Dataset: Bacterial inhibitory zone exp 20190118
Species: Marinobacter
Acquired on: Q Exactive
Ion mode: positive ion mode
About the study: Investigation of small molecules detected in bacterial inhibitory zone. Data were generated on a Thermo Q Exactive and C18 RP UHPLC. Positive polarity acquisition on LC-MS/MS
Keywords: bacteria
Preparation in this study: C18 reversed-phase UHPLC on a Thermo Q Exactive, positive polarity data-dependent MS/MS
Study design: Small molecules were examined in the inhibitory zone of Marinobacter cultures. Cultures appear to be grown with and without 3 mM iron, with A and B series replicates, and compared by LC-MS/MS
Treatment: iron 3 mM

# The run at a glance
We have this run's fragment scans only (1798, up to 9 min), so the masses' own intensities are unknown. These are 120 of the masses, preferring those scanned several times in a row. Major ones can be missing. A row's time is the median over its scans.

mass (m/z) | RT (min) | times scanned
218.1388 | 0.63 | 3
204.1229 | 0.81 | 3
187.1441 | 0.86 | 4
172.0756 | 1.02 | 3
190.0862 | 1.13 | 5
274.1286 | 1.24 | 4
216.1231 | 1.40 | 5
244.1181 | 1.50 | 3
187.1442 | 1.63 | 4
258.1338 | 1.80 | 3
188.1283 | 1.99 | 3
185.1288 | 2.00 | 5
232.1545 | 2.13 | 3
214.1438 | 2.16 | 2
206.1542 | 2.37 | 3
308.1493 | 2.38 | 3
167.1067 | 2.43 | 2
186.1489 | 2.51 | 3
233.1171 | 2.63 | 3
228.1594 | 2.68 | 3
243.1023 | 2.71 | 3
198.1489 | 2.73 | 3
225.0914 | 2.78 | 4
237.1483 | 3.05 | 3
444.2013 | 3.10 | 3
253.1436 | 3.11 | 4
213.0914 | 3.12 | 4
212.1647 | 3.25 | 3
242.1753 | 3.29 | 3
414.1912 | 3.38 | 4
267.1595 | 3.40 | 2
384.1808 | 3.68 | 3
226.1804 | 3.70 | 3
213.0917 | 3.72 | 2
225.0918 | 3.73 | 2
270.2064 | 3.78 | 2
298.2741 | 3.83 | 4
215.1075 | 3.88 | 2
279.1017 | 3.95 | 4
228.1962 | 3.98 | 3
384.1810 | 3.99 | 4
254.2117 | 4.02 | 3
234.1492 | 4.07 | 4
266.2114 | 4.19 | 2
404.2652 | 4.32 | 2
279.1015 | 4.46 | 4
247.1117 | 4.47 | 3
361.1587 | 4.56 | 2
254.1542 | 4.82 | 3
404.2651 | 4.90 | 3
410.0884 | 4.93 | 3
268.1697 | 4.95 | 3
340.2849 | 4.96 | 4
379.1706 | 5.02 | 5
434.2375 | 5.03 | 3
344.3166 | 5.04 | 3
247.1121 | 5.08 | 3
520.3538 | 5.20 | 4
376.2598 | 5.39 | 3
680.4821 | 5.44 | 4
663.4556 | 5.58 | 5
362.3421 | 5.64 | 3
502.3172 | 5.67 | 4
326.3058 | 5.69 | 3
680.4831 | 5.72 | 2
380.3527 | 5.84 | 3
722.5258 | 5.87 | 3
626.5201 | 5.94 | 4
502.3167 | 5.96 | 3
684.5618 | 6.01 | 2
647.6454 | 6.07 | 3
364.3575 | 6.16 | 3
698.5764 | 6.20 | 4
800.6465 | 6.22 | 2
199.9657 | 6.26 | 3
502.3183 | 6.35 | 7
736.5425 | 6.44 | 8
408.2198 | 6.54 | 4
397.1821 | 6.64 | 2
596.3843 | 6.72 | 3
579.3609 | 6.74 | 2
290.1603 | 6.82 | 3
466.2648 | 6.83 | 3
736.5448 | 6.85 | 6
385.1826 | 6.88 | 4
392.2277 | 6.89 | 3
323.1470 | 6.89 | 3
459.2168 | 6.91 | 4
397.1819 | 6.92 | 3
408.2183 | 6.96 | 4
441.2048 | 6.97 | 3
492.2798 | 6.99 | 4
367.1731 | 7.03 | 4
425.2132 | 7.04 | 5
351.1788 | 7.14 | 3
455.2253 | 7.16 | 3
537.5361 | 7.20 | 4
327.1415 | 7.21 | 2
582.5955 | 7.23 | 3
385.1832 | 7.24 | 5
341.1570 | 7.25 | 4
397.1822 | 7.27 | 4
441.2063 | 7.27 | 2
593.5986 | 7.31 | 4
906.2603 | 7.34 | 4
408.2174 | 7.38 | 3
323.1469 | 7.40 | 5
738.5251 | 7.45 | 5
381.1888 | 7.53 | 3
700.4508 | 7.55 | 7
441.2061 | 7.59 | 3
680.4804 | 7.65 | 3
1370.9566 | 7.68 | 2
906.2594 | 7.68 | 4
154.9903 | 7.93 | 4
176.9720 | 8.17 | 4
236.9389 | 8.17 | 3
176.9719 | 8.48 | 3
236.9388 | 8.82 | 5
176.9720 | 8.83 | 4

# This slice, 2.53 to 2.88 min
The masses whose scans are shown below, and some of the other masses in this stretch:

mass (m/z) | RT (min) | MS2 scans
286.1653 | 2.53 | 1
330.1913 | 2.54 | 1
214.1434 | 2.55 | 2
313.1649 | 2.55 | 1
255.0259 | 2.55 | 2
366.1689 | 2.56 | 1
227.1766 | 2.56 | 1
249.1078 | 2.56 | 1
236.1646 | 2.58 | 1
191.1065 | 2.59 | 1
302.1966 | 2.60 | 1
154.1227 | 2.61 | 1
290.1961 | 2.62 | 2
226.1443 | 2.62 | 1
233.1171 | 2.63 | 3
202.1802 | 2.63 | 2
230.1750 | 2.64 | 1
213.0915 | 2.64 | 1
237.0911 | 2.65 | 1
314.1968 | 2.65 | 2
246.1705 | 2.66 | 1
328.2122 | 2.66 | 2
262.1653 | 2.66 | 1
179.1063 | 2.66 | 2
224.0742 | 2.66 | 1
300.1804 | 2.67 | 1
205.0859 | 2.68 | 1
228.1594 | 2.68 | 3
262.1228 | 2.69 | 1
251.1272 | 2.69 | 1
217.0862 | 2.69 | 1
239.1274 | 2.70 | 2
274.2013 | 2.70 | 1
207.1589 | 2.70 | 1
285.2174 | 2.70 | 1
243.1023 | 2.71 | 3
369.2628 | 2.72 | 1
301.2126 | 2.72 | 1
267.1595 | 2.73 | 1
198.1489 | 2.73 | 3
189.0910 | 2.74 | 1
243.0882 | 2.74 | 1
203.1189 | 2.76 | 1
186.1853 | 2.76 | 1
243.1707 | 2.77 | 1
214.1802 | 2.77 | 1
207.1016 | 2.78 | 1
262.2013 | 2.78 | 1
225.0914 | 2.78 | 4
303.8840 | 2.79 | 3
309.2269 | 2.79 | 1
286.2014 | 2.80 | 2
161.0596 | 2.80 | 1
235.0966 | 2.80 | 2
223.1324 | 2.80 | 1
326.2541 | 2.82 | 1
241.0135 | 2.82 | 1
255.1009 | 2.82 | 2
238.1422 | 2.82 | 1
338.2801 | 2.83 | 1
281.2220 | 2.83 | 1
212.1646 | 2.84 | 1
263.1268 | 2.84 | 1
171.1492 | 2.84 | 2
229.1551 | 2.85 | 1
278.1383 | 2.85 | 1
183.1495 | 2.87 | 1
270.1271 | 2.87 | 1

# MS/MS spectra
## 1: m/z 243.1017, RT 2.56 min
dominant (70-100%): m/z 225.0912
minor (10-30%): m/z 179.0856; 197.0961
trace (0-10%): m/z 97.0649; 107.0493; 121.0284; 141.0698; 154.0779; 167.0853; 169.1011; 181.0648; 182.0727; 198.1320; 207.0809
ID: C15H15O3+; most likely C15H14O3 as [M+H]+. No structure assigned. Confidence 0.94.
Peak assignments: m/z 169.1011 C13H13+ loss of C2H2O3; m/z 179.0856 C14H11+ loss of CH2O2 + H2O; m/z 197.0961 C14H13O+ loss of CH2O2; m/z 225.0912 C15H13O2+ loss of H2O

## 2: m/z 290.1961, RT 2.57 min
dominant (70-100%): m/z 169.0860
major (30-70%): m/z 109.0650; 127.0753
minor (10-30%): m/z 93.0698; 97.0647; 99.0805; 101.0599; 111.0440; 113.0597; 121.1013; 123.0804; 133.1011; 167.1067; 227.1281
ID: C14H28NO5+; most likely C14H24O5 as [M+NH4]+. No structure assigned. Confidence 0.86.
Peak assignments: m/z 93.0698 C7H9+; m/z 97.0647 C6H9O+; m/z 99.0805 C6H11O+; m/z 101.0599 C5H9O2+; m/z 109.0650 C7H9O+; m/z 111.0440 C6H7O2+; m/z 113.0597 C6H9O2+; m/z 121.1013 C9H13+; m/z 127.0753 C7H11O2+; m/z 133.1011 C10H13+; m/z 227.1281 C12H19O4+

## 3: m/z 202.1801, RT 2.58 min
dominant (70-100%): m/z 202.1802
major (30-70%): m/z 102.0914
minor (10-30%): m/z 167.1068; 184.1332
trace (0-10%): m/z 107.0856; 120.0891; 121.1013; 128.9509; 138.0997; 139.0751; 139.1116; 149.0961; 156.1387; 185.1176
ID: Composition C11H24NO2+; not identified further. Confidence 1.00.
Peak assignments: m/z 107.0856 C8H11+; m/z 121.1013 C9H13+; m/z 139.1116 C9H15O+; m/z 156.1387 C9H18NO+ loss of C2H6O; m/z 202.1802 precursor

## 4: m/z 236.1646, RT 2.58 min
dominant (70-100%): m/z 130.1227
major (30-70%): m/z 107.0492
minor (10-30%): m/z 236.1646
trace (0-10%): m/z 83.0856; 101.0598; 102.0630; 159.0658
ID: C14H22NO2+; most likely C14H21NO2 as [M+H]+. No structure assigned. Confidence 0.83.
Peak assignments: m/z 107.0492 C7H7O+; m/z 130.1227 C7H16NO+; m/z 236.1646 precursor

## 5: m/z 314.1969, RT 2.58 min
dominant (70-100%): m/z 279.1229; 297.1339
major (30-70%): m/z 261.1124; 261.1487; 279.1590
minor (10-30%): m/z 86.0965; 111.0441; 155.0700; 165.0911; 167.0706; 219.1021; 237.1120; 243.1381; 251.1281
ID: Ion formula probably C16H28NO5+. Confidence 0.88.
Peak assignments: m/z 111.0441 C6H7O2+; m/z 155.0700 C8H11O3+; m/z 165.0911 C10H13O2+; m/z 167.0706 C9H11O3+; m/z 219.1021 C13H15O3+; m/z 237.1120 C13H17O4+; m/z 243.1381 C16H19O2+; m/z 251.1281 C14H19O4+; m/z 261.1487 C16H21O3+ loss of 2 H2O + NH3; m/z 279.1590 C16H23O4+ loss of H2O + NH3

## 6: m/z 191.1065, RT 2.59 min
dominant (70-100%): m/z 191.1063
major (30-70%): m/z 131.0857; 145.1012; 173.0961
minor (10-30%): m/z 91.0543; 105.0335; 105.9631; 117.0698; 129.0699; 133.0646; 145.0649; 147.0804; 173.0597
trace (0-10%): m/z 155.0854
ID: Composition C12H15O2+; not identified further. Confidence 1.00.
Peak assignments: m/z 91.0543 C7H7+; m/z 105.0335 C7H5O+ loss of C5H10O; m/z 117.0698 C9H9+ loss of C3H6O2; m/z 129.0699 C10H9+ loss of C2H6O2; m/z 131.0857 C10H11+ loss of C2H4O2; m/z 133.0646 C9H9O+ loss of C3H6O; m/z 145.0649 C10H9O+ loss of C2H6O; m/z 145.1012 C11H13+ loss of CH2O2; m/z 147.0804 C10H11O+ loss of C2H4O; m/z 155.0854 C12H11+ loss of 2 H2O; m/z 173.0961 C12H13O+ loss of H2O; m/z 191.1063 precursor

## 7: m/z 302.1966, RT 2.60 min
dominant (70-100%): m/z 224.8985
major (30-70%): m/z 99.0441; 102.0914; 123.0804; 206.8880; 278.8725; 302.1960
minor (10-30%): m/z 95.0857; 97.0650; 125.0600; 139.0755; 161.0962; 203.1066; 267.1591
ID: Ion formula probably C15H28NO5+. This scan alone may not settle the call. Confidence 0.73.
Peak assignments: m/z 95.0857 C7H11+; m/z 97.0650 C6H9O+; m/z 99.0441 C5H7O2+; m/z 125.0600 C7H9O2+; m/z 139.0755 C8H11O2+; m/z 161.0962 C11H13O+; m/z 203.1066 C13H15O2+; m/z 267.1591 C15H23O4+ loss of H2O + NH3; m/z 302.1960 precursor

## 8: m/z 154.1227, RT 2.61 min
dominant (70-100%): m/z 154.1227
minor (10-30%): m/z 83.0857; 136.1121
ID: C9H16NO+; most likely C9H15NO as [M+H]+. No structure assigned. Confidence 0.92.
Peak assignments: m/z 83.0857 C6H11+ loss of C3H5NO; m/z 136.1121 C9H14N+ loss of H2O; m/z 154.1227 precursor

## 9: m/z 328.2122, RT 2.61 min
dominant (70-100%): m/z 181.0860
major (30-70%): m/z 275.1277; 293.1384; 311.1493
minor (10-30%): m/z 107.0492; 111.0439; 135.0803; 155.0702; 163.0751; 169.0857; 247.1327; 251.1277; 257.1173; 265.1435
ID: Small ions: 107.0492 C7H7O+. Formula: undetermined. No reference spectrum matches.

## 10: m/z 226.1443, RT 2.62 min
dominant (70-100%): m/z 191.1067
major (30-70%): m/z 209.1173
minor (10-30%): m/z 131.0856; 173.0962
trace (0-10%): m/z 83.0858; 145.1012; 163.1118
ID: C12H20NO3+; most likely C12H16O3 as [M+NH4]+. No structure assigned. Confidence 0.94.
Peak assignments: m/z 131.0856 C10H11+; m/z 145.1012 C11H13+; m/z 173.0962 C12H13O+ loss of 2 H2O + NH3; m/z 191.1067 C12H15O2+ loss of H2O + NH3; m/z 209.1173 C12H17O3+ loss of NH3
Structure candidates for C12H16O3 [M+NH4]+, most likely first: Coronafacic acid, CCC1C=C(C(=O)O)C2CCC(=O)C2C1: 10%; none of these: 90%

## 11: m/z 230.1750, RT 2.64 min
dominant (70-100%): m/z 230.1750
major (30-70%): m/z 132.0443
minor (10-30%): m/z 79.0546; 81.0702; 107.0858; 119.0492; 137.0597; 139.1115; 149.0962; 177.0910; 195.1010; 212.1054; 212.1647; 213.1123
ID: Ion formula probably C12H24NO3+. Confidence 0.89.
Peak assignments: m/z 79.0546 C6H7+; m/z 81.0702 C6H9+; m/z 107.0858 C8H11+; m/z 119.0492 C8H7O+; m/z 139.1115 C9H15O+ loss of C3H9NO2; m/z 149.0962 C10H13O+; m/z 212.1647 C12H22NO2+ loss of H2O; m/z 230.1750 precursor

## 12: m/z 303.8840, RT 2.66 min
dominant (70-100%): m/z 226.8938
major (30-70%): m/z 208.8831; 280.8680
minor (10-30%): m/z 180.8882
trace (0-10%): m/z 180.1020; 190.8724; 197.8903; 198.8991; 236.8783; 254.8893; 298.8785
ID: Likely inorganic or metal-containing ion. Confidence 0.80.

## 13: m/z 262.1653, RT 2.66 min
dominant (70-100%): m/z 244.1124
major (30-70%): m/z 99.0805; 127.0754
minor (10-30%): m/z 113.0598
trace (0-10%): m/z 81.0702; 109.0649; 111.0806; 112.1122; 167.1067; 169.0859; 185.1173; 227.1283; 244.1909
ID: C12H24NO5+; most likely C12H20O5 as [M+NH4]+. No structure assigned.

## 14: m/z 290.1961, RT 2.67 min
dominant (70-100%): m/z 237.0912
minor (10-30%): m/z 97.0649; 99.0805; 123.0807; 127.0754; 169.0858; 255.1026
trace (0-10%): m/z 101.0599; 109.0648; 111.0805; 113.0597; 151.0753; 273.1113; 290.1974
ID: Ion formula probably C14H28NO5+. Some main peaks are unassigned, so the spectrum may be mixed.

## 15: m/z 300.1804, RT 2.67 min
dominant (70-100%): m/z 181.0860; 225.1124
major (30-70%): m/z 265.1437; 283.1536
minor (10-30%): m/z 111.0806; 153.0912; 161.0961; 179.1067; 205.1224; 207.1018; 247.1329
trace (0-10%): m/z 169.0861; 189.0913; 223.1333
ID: Composition C15H26NO5+; not identified further. Confidence 1.00.
Peak assignments: m/z 111.0806 C7H11O+; m/z 153.0912 C9H13O2+; m/z 161.0961 C11H13O+; m/z 169.0861 C9H13O3+; m/z 179.1067 C11H15O2+; m/z 181.0860 C10H13O3+; m/z 189.0913 C12H13O2+; m/z 205.1224 C13H17O2+; m/z 207.1018 C12H15O3+; m/z 223.1333 C13H19O3+ loss of C2H7NO2; m/z 225.1124 C12H17O4+ loss of C3H9NO; m/z 247.1329 C15H19O3+ loss of 2 H2O + NH3; m/z 265.1437 C15H21O4+ loss of H2O + NH3; m/z 283.1536 C15H23O5+ loss of NH3

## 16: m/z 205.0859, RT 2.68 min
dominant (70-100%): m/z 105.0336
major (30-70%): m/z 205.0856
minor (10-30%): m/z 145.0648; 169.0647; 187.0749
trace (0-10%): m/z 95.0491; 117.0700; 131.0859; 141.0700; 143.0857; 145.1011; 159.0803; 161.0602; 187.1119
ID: Composition C12H13O3+; not identified further. Confidence 1.00.
Peak assignments: m/z 105.0336 C7H5O+; m/z 117.0700 C9H9+ loss of C3H4O3; m/z 141.0700 C11H9+ loss of CH2O2 + H2O; m/z 143.0857 C11H11+ loss of CH2O3; m/z 145.0648 C10H9O+ loss of C2H4O2; m/z 159.0803 C11H11O+ loss of CH2O2; m/z 169.0647 C12H9O+ loss of 2 H2O; m/z 187.0749 C12H11O2+ loss of H2O; m/z 205.0856 precursor

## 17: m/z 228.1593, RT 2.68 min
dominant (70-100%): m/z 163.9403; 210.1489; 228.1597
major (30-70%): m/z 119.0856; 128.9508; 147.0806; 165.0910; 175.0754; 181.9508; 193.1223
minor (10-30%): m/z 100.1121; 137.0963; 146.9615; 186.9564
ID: Composition C12H22NO3+; not identified further. Confidence 0.98.
Peak assignments: m/z 119.0856 C9H11+; m/z 137.0963 C9H13O+ loss of C3H9NO2; m/z 147.0806 C10H11O+; m/z 165.0910 C10H13O2+; m/z 193.1223 C12H17O2+ loss of H2O + NH3; m/z 210.1489 C12H20NO2+ loss of H2O; m/z 228.1597 precursor

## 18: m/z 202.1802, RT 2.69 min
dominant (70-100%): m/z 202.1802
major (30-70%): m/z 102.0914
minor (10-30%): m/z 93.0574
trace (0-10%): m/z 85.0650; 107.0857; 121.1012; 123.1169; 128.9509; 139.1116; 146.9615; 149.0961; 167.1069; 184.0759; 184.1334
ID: C11H24NO2+; most likely C11H23NO2 as [M+H]+. No structure assigned. Confidence 0.77.
Peak assignments: m/z 85.0650 C5H9O+; m/z 102.0914 C5H12NO+; m/z 107.0857 C8H11+; m/z 121.1012 C9H13+; m/z 123.1169 C9H15+; m/z 139.1116 C9H15O+; m/z 202.1802 precursor
Structure candidates for C11H23NO2 [M+H]+, most likely first: 4-Hydroxy-1-(2-hydroxyethyl)-2,2,6,6-tetramethylpiperidine, CC1(C)CC(O)CC(C)(C)N1CCO: 19%; none of these: 81%

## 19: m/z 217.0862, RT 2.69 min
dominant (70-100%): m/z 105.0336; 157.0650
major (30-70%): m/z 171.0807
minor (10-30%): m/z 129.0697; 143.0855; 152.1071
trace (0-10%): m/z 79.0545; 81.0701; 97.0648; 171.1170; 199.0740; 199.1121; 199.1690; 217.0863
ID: Composition C13H13O3+; not identified further. Confidence 1.00.
Peak assignments: m/z 79.0545 C6H7+; m/z 81.0701 C6H9+; m/z 97.0648 C6H9O+; m/z 105.0336 C7H5O+; m/z 129.0697 C10H9+ loss of C3H4O3; m/z 143.0855 C11H11+ loss of C2H2O3; m/z 157.0650 C11H9O+ loss of C2H4O2; m/z 171.0807 C12H11O+ loss of CH2O2; m/z 217.0863 precursor

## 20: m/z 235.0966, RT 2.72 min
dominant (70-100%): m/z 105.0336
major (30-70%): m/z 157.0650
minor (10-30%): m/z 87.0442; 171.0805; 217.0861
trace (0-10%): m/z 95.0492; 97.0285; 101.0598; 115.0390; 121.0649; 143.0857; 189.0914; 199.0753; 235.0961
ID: Composition C13H15O4+; not identified further. Confidence 1.00.
Peak assignments: m/z 87.0442 C4H7O2+; m/z 95.0492 C6H7O+; m/z 97.0285 C5H5O2+; m/z 105.0336 C7H5O+; m/z 115.0390 C5H7O3+; m/z 121.0649 C8H9O+; m/z 143.0857 C11H11+ loss of C2H4O4; m/z 157.0650 C11H9O+ loss of C2H6O3; m/z 171.0805 C12H11O+ loss of CH2O2 + H2O; m/z 189.0914 C12H13O2+ loss of CH2O2; m/z 199.0753 C13H11O2+ loss of 2 H2O; m/z 217.0861 C13H13O3+ loss of H2O; m/z 235.0961 precursor

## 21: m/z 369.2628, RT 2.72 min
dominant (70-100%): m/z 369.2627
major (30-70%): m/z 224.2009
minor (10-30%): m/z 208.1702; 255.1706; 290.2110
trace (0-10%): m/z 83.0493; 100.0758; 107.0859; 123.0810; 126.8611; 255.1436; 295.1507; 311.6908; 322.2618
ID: Small ions: 107.0859 C8H11+, 100.0758 C5H10NO+, 83.0493 C5H7O+. Formula: undetermined. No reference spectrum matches.

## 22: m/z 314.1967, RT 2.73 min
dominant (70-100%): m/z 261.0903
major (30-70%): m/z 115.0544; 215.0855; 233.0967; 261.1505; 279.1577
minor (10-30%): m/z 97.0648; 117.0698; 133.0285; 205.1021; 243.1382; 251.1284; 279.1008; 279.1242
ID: C16H28NO5+; most likely C16H24O5 as [M+NH4]+. No structure assigned. Confidence 0.83.
Peak assignments: m/z 97.0648 C6H9O+; m/z 115.0544 C9H7+; m/z 117.0698 C9H9+; m/z 133.0285 C8H5O2+; m/z 243.1382 C16H19O2+; m/z 251.1284 C14H19O4+; m/z 279.1577 C16H23O4+ loss of H2O + NH3

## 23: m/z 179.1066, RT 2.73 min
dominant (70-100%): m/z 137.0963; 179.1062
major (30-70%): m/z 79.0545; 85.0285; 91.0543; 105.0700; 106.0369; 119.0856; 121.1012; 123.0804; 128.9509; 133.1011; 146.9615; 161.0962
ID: Composition C11H15O2+; not identified further. Confidence 1.00.
Peak assignments: m/z 79.0545 C6H7+; m/z 85.0285 C4H5O2+ loss of C7H10; m/z 91.0543 C7H7+ loss of C4H8O2; m/z 105.0700 C8H9+ loss of C3H6O2; m/z 119.0856 C9H11+ loss of C2H4O2; m/z 121.1012 C9H13+ loss of C2H2O2; m/z 133.1011 C10H13+ loss of CH2O2; m/z 137.0963 C9H13O+ loss of C2H2O; m/z 161.0962 C11H13O+ loss of H2O; m/z 179.1062 precursor

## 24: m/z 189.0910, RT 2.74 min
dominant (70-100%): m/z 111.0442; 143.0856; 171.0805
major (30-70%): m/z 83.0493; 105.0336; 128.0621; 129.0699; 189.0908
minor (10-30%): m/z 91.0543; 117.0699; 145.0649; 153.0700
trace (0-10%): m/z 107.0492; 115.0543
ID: Composition C12H13O2+; not identified further. Confidence 1.00.
Peak assignments: m/z 83.0493 C5H7O+; m/z 91.0543 C7H7+ loss of C5H6O2; m/z 105.0336 C7H5O+ loss of C5H8O; m/z 107.0492 C7H7O+ loss of C5H6O; m/z 111.0442 C6H7O2+ loss of C6H6; m/z 115.0543 C9H7+ loss of C3H6O2; m/z 117.0699 C9H9+ loss of C3H4O2; m/z 128.0621 C10H8+•; m/z 129.0699 C10H9+ loss of C2H4O2; m/z 143.0856 C11H11+ loss of CH2O2; m/z 145.0649 C10H9O+ loss of C2H4O; m/z 153.0700 C12H9+ loss of 2 H2O; m/z 171.0805 C12H11O+ loss of H2O; m/z 189.0908 precursor

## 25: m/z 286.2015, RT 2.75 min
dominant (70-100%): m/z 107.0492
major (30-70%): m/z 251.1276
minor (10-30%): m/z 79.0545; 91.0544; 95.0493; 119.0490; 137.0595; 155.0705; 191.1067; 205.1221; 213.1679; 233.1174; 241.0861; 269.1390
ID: Ion formula probably C15H28NO4+. Confidence 0.72.
Peak assignments: m/z 79.0545 C6H7+; m/z 91.0544 C7H7+; m/z 95.0493 C6H7O+; m/z 107.0492 C7H7O+; m/z 119.0490 C8H7O+; m/z 137.0595 C8H9O2+; m/z 155.0705 C8H11O3+; m/z 191.1067 C12H15O2+; m/z 205.1221 C13H17O2+

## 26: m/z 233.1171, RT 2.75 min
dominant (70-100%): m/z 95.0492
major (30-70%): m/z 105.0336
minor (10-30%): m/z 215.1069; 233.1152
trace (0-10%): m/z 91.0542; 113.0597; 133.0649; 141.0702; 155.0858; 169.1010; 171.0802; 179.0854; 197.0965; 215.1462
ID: Composition C14H17O3+; not identified further. Confidence 1.00. Likely class: Organooxygen compounds.
Peak assignments: m/z 91.0542 C7H7+; m/z 95.0492 C6H7O+; m/z 105.0336 C7H5O+; m/z 113.0597 C6H9O2+; m/z 133.0649 C9H9O+; m/z 155.0858 C12H11+ loss of C2H6O3; m/z 169.1010 C13H13+ loss of CH2O2 + H2O; m/z 179.0854 C14H11+ loss of 3 H2O; m/z 197.0965 C14H13O+ loss of 2 H2O; m/z 215.1069 C14H15O2+ loss of H2O; m/z 233.1152 precursor

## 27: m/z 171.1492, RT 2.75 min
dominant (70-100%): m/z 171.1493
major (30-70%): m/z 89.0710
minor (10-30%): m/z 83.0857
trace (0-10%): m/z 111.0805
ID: C9H19N2O+; most likely C9H18N2O as [M+H]+. No structure assigned. Confidence 0.95.
Peak assignments: m/z 83.0857 C6H11+ loss of C3H8N2O; m/z 89.0710 C3H9N2O+ loss of C6H10; m/z 171.1493 precursor

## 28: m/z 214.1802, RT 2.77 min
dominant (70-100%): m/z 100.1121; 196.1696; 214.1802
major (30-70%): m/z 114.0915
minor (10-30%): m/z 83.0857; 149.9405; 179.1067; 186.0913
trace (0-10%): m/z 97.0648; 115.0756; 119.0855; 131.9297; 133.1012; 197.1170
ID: Composition C12H24NO2+; not identified further. Confidence 1.00.
Peak assignments: m/z 83.0857 C6H11+; m/z 97.0648 C6H9O+; m/z 100.1121 C6H14N+; m/z 114.0915 C6H12NO+; m/z 115.0756 C6H11O2+ loss of C6H13N; m/z 119.0855 C9H11+; m/z 133.1012 C10H13+; m/z 196.1696 C12H22NO+ loss of H2O; m/z 214.1802 precursor

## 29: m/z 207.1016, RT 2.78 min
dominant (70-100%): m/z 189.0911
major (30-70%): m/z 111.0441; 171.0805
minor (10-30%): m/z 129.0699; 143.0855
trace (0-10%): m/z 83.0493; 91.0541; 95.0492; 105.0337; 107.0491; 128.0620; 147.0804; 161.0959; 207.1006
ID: Composition C12H15O3+; not identified further. This scan alone may not settle the call. Confidence 0.97.
Peak assignments: m/z 83.0493 C5H7O+; m/z 91.0541 C7H7+; m/z 95.0492 C6H7O+; m/z 105.0337 C7H5O+; m/z 107.0491 C7H7O+; m/z 111.0441 C6H7O2+ loss of C6H8O; m/z 129.0699 C10H9+ loss of C2H6O3; m/z 143.0855 C11H11+ loss of CH2O2 + H2O; m/z 147.0804 C10H11O+ loss of C2H4O2; m/z 161.0959 C11H13O+ loss of CH2O2; m/z 171.0805 C12H11O+ loss of 2 H2O; m/z 189.0911 C12H13O2+ loss of H2O; m/z 207.1006 precursor

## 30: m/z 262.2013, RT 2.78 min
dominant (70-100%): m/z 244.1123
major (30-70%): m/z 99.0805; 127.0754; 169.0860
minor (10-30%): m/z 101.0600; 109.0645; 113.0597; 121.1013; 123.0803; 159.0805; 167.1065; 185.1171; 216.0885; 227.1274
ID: Ion formula probably C13H28NO4+. This spectrum alone may not be enough to confirm it. Confidence 0.74.
Peak assignments: m/z 99.0805 C6H11O+; m/z 101.0600 C5H9O2+; m/z 109.0645 C7H9O+; m/z 113.0597 C6H9O2+; m/z 121.1013 C9H13+; m/z 127.0754 C7H11O2+; m/z 167.1065 C10H15O2+; m/z 185.1171 C10H17O3+

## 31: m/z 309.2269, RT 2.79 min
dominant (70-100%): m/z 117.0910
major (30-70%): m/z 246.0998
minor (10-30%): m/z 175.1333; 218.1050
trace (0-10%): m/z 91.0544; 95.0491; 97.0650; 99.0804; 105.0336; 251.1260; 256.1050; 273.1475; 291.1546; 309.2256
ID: C15H33O6+; most likely C15H32O6 as [M+H]+. No structure assigned. Confidence 0.93.
Peak assignments: m/z 91.0544 C7H7+; m/z 95.0491 C6H7O+; m/z 97.0650 C6H9O+; m/z 99.0804 C6H11O+; m/z 105.0336 C7H5O+; m/z 117.0910 C6H13O2+; m/z 175.1333 C9H19O3+; m/z 309.2256 precursor

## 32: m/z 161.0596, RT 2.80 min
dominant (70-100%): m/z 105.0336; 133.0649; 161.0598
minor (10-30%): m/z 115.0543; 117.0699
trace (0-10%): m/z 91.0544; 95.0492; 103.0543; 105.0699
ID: Composition C10H9O2+; not identified further. Confidence 1.00.
Peak assignments: m/z 105.0336 C7H5O+ loss of C3H4O; m/z 105.0699 C8H9+ loss of C2O2; m/z 115.0543 C9H7+ loss of CH2O2; m/z 117.0699 C9H9+ loss of CO2; m/z 133.0649 C9H9O+ loss of CO; m/z 161.0598 precursor

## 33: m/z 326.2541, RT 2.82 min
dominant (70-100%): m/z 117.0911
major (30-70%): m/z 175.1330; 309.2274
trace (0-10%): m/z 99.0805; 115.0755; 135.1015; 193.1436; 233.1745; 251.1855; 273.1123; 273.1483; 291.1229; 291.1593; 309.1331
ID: Elutes with scan 31, and together they fit one molecule, C15H32O6, as [M+H]+ there and [M+NH4]+ here. Tentatively PPG (5), CC(O)COC(C)COC(C)COC(C)COC(C)CO or a related isomer (C15H32O6, [M+NH4]+). Confidence 0.56. Likely class: Organooxygen compounds.
Peak assignments: m/z 99.0805 C6H11O+; m/z 115.0755 C6H11O2+; m/z 117.0911 C6H13O2+; m/z 175.1330 C9H19O3+; m/z 193.1436 C9H21O4+; m/z 233.1745 C12H25O4+; m/z 309.2274 C15H33O6+ loss of NH3
Structure candidates for C15H32O6 [M+NH4]+, most likely first: PPG (5), CC(O)COC(C)COC(C)COC(C)COC(C)CO: 33%; OCCCOCCCOCCCOCCCOCCCO: 22%; CC(O)COCC(C)OCC(C)OCC(C)OCC(C)O (in silico): 6%; CC(O)COC(C)COCC(C)OCC(C)OCC(C)O: 4%; CC(O)COCC(C)OC(C)COCC(C)OC(C)CO: 3%; none of these: 32%

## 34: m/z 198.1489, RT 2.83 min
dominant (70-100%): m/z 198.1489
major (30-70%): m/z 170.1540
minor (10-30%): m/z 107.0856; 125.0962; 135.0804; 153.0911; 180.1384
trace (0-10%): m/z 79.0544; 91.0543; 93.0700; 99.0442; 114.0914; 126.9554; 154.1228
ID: Composition C11H20NO2+; not identified further. Confidence 0.98.
Peak assignments: m/z 79.0544 C6H7+; m/z 91.0543 C7H7+; m/z 93.0700 C7H9+; m/z 99.0442 C5H7O2+ loss of C6H13N; m/z 107.0856 C8H11+ loss of C3H9NO2; m/z 114.0914 C6H12NO+ loss of C5H8O; m/z 125.0962 C8H13O+ loss of C3H7NO; m/z 135.0804 C9H11O+; m/z 153.0911 C9H13O2+ loss of C2H7N; m/z 154.1228 C9H16NO+ loss of C2H4O; m/z 170.1540 C10H20NO+ loss of CO; m/z 180.1384 C11H18NO+ loss of H2O; m/z 198.1489 precursor

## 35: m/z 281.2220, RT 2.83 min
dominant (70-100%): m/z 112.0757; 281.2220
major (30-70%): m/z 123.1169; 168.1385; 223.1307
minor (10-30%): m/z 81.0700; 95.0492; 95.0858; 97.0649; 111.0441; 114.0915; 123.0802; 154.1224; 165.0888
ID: Composition C16H29N2O2+; not identified further. Confidence 0.91.
Peak assignments: m/z 81.0700 C6H9+; m/z 95.0492 C6H7O+; m/z 95.0858 C7H11+; m/z 97.0649 C6H9O+; m/z 111.0441 C6H7O2+; m/z 112.0757 C6H10NO+; m/z 114.0915 C6H12NO+; m/z 123.1169 C9H15+; m/z 154.1224 C9H16NO+; m/z 168.1385 C10H18NO+; m/z 281.2220 precursor

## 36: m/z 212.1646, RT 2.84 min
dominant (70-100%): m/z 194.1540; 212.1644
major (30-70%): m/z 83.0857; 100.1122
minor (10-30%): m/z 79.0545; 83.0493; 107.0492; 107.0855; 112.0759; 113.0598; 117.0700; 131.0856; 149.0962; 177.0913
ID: Composition C12H22NO2+; not identified further. Confidence 1.00.
Peak assignments: m/z 79.0545 C6H7+; m/z 83.0493 C5H7O+; m/z 83.0857 C6H11+; m/z 100.1122 C6H14N+; m/z 107.0492 C7H7O+; m/z 107.0855 C8H11+; m/z 112.0759 C6H10NO+; m/z 113.0598 C6H9O2+ loss of C6H13N; m/z 117.0700 C9H9+; m/z 131.0856 C10H11+; m/z 149.0962 C10H13O+; m/z 194.1540 C12H20NO+ loss of H2O; m/z 212.1644 precursor

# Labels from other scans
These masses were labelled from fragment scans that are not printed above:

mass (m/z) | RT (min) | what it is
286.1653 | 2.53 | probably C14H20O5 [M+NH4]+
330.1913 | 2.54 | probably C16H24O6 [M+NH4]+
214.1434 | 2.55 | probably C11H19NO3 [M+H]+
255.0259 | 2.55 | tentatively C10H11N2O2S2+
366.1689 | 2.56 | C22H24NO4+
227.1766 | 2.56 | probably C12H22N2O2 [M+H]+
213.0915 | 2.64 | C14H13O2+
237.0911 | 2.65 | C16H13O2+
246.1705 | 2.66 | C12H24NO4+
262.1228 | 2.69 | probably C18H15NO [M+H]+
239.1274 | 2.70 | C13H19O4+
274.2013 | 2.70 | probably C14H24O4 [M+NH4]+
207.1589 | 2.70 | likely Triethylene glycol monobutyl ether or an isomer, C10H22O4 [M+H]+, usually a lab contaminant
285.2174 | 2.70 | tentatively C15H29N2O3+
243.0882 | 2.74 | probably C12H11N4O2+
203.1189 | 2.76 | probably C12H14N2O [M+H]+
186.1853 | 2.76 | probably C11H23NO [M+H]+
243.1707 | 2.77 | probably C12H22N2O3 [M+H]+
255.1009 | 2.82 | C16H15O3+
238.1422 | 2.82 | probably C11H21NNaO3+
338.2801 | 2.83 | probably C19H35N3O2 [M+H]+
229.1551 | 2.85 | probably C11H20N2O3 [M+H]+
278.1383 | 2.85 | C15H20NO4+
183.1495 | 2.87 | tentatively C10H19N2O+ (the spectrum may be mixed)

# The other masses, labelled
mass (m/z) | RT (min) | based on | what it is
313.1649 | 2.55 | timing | probably [M+H]+ of the molecule that gives 330.1913 (C16H24O6)
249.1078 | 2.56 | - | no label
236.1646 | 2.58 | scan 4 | probably C14H21NO2 [M+H]+
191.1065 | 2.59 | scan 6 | C12H15O2+
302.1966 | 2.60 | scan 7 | tentatively C15H28NO5+
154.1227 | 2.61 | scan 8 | probably C9H15NO [M+H]+
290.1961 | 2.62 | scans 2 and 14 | probably C14H24O5 [M+NH4]+
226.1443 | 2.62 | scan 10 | probably C12H16O3 [M+NH4]+
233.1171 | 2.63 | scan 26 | C14H17O3+
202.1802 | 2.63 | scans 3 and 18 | probably C11H23NO2 [M+H]+
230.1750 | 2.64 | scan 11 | tentatively C12H24NO3+
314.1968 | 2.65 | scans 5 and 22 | probably C16H24O5 [M+NH4]+
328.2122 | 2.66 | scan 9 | no label
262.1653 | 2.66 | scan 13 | probably C12H20O5 [M+NH4]+
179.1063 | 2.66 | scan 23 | C11H15O2+
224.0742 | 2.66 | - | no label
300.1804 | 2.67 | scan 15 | C15H26NO5+
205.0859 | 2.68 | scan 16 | C12H13O3+
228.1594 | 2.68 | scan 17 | C12H22NO3+
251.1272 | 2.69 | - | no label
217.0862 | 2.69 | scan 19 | C13H13O3+
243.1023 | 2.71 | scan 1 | probably C15H14O3 [M+H]+
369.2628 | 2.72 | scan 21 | no label
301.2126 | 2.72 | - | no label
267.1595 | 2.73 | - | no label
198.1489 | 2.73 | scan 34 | C11H20NO2+
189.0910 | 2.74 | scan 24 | C12H13O2+
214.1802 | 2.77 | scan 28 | C12H24NO2+
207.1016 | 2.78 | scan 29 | probably C12H15O3+
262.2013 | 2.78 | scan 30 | tentatively C13H28NO4+
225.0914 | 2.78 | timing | probably [M+H-H2O]+ of the molecule that gives 243.1023 (C15H14O3)
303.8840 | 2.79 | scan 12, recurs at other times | probably an inorganic or metal-containing ion (perhaps background, or a peak's tail)
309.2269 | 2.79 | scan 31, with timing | probably [M+H]+ of the molecule that gives 326.2541 (tentatively PPG (5) or an isomer), usually a lab contaminant
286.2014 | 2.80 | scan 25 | tentatively C15H28NO4+
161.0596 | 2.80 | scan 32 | C10H9O2+
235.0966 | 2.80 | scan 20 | C13H15O4+
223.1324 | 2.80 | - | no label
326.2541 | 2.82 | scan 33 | tentatively PPG (5) or an isomer, C15H32O6 [M+NH4]+, usually a lab contaminant
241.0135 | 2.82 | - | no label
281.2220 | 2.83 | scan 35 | C16H29N2O2+
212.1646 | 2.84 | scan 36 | C12H22NO2+
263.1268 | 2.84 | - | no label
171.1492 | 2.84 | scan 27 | probably C9H18N2O [M+H]+
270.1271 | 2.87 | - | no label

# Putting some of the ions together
- At 2.54 min, 2 masses probably come from one molecule, C16H24O6: 330.1913 [M+NH4]+ and 313.1649 [M+H]+.
- At 2.71 min, 2 masses probably come from one molecule, C15H14O3: 243.1023 [M+H]+ and 225.0914 [M+H-H2O]+.
- At 2.82 min, 2 masses probably come from one molecule, tentatively PPG (5) or an isomer (C15H32O6), usually a lab contaminant: 326.2541 [M+NH4]+ and 309.2269 [M+H]+.